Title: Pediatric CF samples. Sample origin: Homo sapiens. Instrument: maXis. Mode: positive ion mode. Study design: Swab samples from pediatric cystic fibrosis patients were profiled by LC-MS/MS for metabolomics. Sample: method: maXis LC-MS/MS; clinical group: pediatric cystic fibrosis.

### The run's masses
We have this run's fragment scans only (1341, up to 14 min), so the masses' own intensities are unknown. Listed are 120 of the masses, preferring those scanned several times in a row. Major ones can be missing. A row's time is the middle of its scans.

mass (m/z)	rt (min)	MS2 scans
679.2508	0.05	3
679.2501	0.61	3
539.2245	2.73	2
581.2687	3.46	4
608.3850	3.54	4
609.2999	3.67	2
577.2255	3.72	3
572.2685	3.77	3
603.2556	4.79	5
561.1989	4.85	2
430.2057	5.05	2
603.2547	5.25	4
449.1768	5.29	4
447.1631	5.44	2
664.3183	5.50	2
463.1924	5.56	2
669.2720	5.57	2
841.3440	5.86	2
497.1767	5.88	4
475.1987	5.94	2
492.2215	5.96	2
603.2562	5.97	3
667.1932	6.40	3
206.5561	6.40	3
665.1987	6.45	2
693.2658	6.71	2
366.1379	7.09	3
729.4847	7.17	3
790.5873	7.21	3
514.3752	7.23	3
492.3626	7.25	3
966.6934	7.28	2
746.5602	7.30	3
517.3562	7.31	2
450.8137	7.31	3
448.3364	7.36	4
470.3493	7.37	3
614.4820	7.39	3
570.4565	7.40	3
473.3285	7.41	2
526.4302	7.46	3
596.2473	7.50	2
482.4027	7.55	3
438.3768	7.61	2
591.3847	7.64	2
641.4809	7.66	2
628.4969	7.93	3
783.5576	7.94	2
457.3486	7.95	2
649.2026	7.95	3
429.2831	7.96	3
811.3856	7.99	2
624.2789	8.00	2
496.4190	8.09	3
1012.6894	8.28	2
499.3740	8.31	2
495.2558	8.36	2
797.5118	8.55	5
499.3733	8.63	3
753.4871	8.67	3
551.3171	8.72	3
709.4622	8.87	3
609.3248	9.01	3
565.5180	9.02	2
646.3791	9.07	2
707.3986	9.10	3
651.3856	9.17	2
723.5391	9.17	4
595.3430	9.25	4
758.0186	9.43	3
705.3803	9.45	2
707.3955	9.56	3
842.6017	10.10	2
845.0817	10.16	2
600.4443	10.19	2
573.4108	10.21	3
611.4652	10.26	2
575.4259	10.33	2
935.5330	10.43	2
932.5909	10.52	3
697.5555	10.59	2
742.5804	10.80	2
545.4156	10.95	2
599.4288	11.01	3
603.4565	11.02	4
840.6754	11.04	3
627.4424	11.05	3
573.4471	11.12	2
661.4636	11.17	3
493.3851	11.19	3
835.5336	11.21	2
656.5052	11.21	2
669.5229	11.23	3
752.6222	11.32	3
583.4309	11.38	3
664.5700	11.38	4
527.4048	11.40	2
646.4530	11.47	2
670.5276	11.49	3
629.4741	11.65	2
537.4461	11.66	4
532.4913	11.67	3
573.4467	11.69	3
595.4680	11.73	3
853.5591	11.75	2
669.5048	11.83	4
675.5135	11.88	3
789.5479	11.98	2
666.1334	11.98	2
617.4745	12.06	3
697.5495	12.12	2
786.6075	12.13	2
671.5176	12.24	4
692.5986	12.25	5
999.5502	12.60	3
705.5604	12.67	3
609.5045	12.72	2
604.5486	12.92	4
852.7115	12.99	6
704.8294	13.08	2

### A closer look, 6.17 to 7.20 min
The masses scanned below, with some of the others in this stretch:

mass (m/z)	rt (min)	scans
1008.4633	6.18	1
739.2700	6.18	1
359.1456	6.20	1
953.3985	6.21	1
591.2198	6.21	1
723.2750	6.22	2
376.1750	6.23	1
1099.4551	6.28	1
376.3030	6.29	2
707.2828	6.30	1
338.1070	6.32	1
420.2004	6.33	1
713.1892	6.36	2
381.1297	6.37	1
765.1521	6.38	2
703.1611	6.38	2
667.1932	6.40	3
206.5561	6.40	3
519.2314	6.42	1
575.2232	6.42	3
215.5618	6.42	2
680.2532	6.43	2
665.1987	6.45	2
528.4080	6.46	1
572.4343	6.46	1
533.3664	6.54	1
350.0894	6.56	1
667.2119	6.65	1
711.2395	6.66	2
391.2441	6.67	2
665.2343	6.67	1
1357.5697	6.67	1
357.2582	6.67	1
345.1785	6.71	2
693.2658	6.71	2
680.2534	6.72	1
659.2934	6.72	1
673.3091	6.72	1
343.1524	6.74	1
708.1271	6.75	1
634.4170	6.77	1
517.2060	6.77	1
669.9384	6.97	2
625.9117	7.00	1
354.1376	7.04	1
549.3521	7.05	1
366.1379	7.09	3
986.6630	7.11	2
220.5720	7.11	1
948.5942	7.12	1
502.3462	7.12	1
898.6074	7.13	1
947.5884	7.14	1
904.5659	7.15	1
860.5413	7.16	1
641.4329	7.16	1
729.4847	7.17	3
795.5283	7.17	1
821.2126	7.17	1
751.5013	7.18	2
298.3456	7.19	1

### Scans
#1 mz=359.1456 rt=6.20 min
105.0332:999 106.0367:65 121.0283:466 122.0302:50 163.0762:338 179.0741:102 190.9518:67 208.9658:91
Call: C20H23O6+; most likely C20H22O6 as [M+H]+. No structure assigned. This scan alone may not settle the call. (p = 0.78).
Assigned peaks:
121.0283 C7H5O2+
105.0332 C7H5O+

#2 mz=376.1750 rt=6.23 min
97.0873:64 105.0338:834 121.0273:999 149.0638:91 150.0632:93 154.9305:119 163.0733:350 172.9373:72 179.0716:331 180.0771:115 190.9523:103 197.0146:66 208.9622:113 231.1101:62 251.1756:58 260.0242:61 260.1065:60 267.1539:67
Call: Tentative composition C20H26NO6+. (p = 0.69).
Assigned peaks:
260.1065 C18H14NO+
179.0716 C13H9N+•
121.0273 C7H5O2+
105.0338 C7H5O+

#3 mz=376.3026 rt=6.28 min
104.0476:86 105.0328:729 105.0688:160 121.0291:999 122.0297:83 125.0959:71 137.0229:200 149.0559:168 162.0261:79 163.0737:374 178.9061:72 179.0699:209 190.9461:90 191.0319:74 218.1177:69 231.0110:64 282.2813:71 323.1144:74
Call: Fragments with one fitting formula: 125.0959 C8H13O+, 105.0688 C8H9+.

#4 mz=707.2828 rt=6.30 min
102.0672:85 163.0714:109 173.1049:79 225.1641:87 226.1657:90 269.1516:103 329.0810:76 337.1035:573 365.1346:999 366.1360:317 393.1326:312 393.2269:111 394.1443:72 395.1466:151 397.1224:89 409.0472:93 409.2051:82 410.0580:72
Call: Tentative composition C40H44NaO10+. This scan alone may not settle the call. (p = 0.75).
Assigned peaks:
393.2269 C22H33O6+
393.1326 C23H21O6+
365.1346 C20H22NaO5+
337.1035 C18H18NaO5+
329.0810 C21H13O4+
225.1641 C17H21+

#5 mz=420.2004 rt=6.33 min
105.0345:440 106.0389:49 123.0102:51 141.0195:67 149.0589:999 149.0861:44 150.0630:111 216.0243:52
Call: Tentative composition C22H30NO7+. This scan alone may not settle the call. (p = 0.72).
Assigned peaks:
149.0589 C9H9O2+

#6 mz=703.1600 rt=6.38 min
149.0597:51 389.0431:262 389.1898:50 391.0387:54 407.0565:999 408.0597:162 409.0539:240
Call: Ranked ion formulas (unconfirmed): C28H35N2O17S+ 0.10.

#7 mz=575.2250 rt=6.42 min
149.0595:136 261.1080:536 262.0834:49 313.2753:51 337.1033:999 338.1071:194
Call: Tentative composition C31H36NaO9+. (p = 0.60).
Assigned peaks:
337.1033 C18H18NaO5+
261.1080 C13H18NaO4+
149.0595 C9H9O2+

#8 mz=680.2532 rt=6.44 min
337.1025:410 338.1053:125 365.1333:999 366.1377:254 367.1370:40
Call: Ranked ion formulas (unconfirmed): C30H43NNaO15+ 0.12.

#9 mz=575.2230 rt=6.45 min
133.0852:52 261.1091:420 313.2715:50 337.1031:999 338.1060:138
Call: Tentative composition C31H36NaO9+. (p = 0.60).
Assigned peaks:
337.1031 C18H18NaO5+
261.1091 C13H18NaO4+

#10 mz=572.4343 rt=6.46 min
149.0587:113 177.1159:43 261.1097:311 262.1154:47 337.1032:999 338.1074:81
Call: Tentative composition C28H62NO10+. This spectrum alone may not be enough to confirm it. Some main peaks are unassigned, so the spectrum may be mixed.

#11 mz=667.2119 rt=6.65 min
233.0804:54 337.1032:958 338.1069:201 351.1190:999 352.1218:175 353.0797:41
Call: Ranked ion formulas (unconfirmed): C33H35N2O13+ 0.09.

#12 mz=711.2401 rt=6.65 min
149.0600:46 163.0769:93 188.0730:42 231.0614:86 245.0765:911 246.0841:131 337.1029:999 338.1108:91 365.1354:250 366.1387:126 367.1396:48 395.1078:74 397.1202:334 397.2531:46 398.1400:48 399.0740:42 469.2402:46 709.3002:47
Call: Tentative composition C38H40NaO12+. This scan alone may not settle the call. (p = 0.75).
Assigned peaks:
397.2531 C29H33O+
397.1202 C27H18NaO2+
395.1078 C20H20NaO7+
337.1029 C18H18NaO5+
245.0765 C12H14NaO4+
231.0614 C11H12NaO4+
149.0600 C9H9O2+

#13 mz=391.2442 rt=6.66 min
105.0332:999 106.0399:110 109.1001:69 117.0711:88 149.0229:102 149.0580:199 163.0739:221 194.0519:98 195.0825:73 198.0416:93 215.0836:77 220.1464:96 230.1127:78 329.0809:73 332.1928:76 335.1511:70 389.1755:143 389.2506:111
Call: Tentative composition C23H35O5+. Possibly formed in the source. (p = 0.59).
Assigned peaks:
149.0229 C8H5O3+
109.1001 C8H13+
105.0332 C7H5O+

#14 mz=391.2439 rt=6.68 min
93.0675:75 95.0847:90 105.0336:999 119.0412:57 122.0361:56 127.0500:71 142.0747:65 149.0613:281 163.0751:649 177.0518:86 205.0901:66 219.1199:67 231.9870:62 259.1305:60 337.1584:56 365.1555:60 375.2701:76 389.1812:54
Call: Fragments with one fitting formula: 127.0500 C5H7N2O2+, 95.0847 C7H11+.

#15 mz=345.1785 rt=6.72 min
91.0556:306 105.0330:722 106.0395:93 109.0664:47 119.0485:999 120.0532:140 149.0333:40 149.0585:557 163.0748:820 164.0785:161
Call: Tentative composition C19H25N2O4+. (p = 0.74).
Assigned peaks:
163.0748 C10H11O2+
149.0585 C9H9O2+
149.0333 C7H5N2O2+
119.0485 C8H7O+
105.0330 C7H5O+

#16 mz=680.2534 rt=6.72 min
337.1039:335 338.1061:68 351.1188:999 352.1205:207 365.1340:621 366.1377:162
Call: Ranked ion formulas (unconfirmed): C30H43NNaO15+ 0.13.

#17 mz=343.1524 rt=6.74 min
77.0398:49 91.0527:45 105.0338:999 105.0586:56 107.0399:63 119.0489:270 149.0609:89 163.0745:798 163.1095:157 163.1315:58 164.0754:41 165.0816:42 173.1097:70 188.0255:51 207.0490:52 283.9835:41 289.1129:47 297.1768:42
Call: [M+H]+ of C20H22O5; probably Di(propylene glycol) dibenzoate, CC(COCC(C)OC(=O)c1ccccc1)OC(=O)c1ccccc1 or a near isomer. (p = 0.75).
Assigned peaks:
163.0745 C10H11O2+
119.0489 C8H7O+
105.0338 C7H5O+
Candidates for C20H22O5 [M+H]+, with the chance of each:
0.42 Di(propylene glycol) dibenzoate, CC(COCC(C)OC(=O)c1ccccc1)OC(=O)c1ccccc1
0.16 3-(2-benzoyloxypropoxy)propyl benzoate, CC(COCCCOC(=O)c1ccccc1)OC(=O)c1ccccc1
0.12 2-(2-benzoyloxypropoxy)propyl benzoate, CC(COC(=O)c1ccccc1)OCC(C)OC(=O)c1ccccc1
0.07 3-(3-benzoyloxypropoxy)propyl benzoate, O=C(OCCCOCCCOC(=O)c1ccccc1)c1ccccc1
0.23 none of these

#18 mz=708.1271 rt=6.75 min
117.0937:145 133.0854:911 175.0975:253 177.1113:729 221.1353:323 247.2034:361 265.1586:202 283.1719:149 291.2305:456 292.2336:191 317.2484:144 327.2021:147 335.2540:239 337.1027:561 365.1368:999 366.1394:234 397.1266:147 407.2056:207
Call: Not annotated.

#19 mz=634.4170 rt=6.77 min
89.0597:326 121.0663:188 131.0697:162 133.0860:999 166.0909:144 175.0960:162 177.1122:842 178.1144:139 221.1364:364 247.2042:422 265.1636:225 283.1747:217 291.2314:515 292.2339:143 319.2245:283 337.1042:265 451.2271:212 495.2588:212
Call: Fragments with one fitting formula: 133.0860 C6H13O3+, 89.0597 C4H9O2+.

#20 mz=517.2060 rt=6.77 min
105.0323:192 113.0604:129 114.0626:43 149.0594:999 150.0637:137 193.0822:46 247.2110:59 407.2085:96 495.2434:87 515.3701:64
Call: Tentative composition C27H33O10+. This scan alone may not settle the call. (p = 0.80).
Assigned peaks:
149.0594 C9H9O2+
113.0604 C6H9O2+
105.0323 C7H5O+

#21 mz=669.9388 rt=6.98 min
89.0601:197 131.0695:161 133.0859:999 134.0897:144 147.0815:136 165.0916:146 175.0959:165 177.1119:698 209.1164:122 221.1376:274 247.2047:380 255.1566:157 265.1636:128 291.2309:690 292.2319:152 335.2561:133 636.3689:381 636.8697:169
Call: Fragments with one fitting formula: 133.0859 C6H13O3+, 89.0601 C4H9O2+.

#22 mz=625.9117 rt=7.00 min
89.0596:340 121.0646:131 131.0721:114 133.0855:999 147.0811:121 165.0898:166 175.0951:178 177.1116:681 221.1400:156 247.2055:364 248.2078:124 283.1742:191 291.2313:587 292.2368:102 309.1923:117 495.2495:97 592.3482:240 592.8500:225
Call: Fragments with one fitting formula: 133.0855 C6H13O3+, 121.0646 C8H9O+, 89.0596 C4H9O2+.

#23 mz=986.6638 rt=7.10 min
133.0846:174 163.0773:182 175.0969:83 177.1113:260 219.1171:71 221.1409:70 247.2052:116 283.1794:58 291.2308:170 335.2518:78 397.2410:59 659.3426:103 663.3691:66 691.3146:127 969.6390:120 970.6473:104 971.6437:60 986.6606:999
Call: Tentative composition C49H96NO18+. This scan alone may not settle the call. (p = 0.78).
Assigned peaks:
986.6606 precursor
397.2410 C18H37O9+
291.2308 C19H31O2+
247.2052 C17H27O+
221.1409 C13H19NO2+•
219.1171 C17H15+
177.1113 C8H17O4+
175.0969 C8H15O4+
133.0846 C6H13O3+

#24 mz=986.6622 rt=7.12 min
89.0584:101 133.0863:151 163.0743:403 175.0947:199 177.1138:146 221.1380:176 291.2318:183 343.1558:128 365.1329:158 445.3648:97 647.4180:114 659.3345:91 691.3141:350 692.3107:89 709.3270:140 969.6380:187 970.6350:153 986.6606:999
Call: Tentative composition C49H96NO18+. This scan alone may not settle the call. (p = 0.82).
Assigned peaks:
986.6606 precursor
969.6380 C49H93O18+ (loss of NH3)
647.4180 C30H63O14+
445.3648 C29H49O3+
365.1329 C29H17+
343.1558 C23H21NO2+•
291.2318 C19H31O2+
221.1380 C10H21O5+
177.1138 C11H15NO+•
163.0743 C10H11O2+
133.0863 C6H13O3+

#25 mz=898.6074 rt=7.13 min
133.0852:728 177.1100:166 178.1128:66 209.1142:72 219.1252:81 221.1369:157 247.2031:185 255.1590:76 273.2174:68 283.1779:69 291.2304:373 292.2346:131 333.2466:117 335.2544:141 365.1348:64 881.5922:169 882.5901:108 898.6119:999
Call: [M+NH4]+ of C45H84O16; best candidate, uncertain: CCCCCCCCCc1ccc(OCCOCCOCCOCCOCCOCCOCCOCCOCCOCCOCCOCCOCCOCCOCCO)cc1. This scan alone may not settle the call. (p = 0.62).
Assigned peaks:
898.6119 precursor
291.2304 C19H31O2+
255.1590 C14H23O4+
221.1369 C10H21O5+
219.1252 C13H17NO2+•
133.0852 C6H13O3+
Candidates for C45H84O16 [M+NH4]+, with the chance of each:
0.62 CCCCCCCCCc1ccc(OCCOCCOCCOCCOCCOCCOCCOCCOCCOCCOCCOCCOCCOCCOCCO)cc1
0.38 none of these

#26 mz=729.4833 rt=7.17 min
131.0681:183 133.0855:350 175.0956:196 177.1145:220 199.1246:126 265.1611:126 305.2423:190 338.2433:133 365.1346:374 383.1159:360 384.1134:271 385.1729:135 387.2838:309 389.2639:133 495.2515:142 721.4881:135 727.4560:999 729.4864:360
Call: Fragments with one fitting formula: 133.0855 C6H13O3+.

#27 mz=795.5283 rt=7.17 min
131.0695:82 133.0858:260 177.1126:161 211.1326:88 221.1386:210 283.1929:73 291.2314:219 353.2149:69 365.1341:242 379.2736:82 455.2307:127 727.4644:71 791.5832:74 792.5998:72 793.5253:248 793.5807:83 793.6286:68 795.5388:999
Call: Mass differences fit C5H8 to 727.4644. Fragments with one fitting formula: 133.0858 C6H13O3+.

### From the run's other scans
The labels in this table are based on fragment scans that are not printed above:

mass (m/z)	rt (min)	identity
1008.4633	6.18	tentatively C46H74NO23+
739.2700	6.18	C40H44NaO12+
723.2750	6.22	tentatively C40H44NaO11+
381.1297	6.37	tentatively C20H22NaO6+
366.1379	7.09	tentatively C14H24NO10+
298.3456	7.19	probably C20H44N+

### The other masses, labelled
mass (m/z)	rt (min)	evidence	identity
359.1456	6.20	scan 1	probably C20H22O6 [M+H]+
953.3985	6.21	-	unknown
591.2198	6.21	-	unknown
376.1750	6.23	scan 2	tentatively C20H26NO6+
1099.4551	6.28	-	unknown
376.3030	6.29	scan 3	unknown
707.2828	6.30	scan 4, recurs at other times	tentatively C40H44NaO10+ (perhaps background, or a peak's tail)
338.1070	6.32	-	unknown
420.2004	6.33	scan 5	tentatively C22H30NO7+
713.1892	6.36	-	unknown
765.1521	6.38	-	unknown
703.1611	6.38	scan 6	unknown
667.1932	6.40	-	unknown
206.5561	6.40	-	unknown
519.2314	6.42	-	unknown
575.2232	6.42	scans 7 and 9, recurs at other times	tentatively C31H36NaO9+ (perhaps background, or a peak's tail)
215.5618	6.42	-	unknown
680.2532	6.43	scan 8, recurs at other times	unknown (perhaps background, or a peak's tail)
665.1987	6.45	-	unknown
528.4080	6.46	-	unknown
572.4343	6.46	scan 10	tentatively C28H62NO10+ (the spectrum may be mixed)
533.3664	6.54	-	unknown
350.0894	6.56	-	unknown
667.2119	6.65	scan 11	unknown
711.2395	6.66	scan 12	tentatively C38H40NaO12+
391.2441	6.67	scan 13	tentatively C23H35O5+
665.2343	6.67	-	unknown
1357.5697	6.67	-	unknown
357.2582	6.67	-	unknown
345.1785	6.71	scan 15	tentatively C19H25N2O4+
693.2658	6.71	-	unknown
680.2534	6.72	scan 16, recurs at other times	unknown (perhaps background, or a peak's tail)
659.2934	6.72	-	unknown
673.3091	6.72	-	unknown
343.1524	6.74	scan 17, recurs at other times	likely Di(propylene glycol) dibenzoate or an isomer, C20H22O5 [M+H]+, usually a lab contaminant (perhaps background, or a peak's tail)
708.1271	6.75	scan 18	unknown
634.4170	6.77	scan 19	unknown
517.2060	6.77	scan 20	tentatively C27H33O10+
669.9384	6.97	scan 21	unknown
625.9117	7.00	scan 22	unknown
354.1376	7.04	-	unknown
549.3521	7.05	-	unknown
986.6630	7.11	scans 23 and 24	tentatively C49H96NO18+
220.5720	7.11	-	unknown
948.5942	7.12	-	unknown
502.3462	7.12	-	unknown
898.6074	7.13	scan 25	tentatively CCCCCCCCCc1ccc(OCCOCCOCCOCCOCCOCCOCCOCCOCCOCCOCCOCCOCCOCCOCCO)cc1, C45H84O16 [M+NH4]+, usually a lab contaminant
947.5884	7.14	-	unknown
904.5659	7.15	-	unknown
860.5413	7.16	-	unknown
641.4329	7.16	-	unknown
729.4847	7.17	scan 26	unknown
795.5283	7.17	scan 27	unknown
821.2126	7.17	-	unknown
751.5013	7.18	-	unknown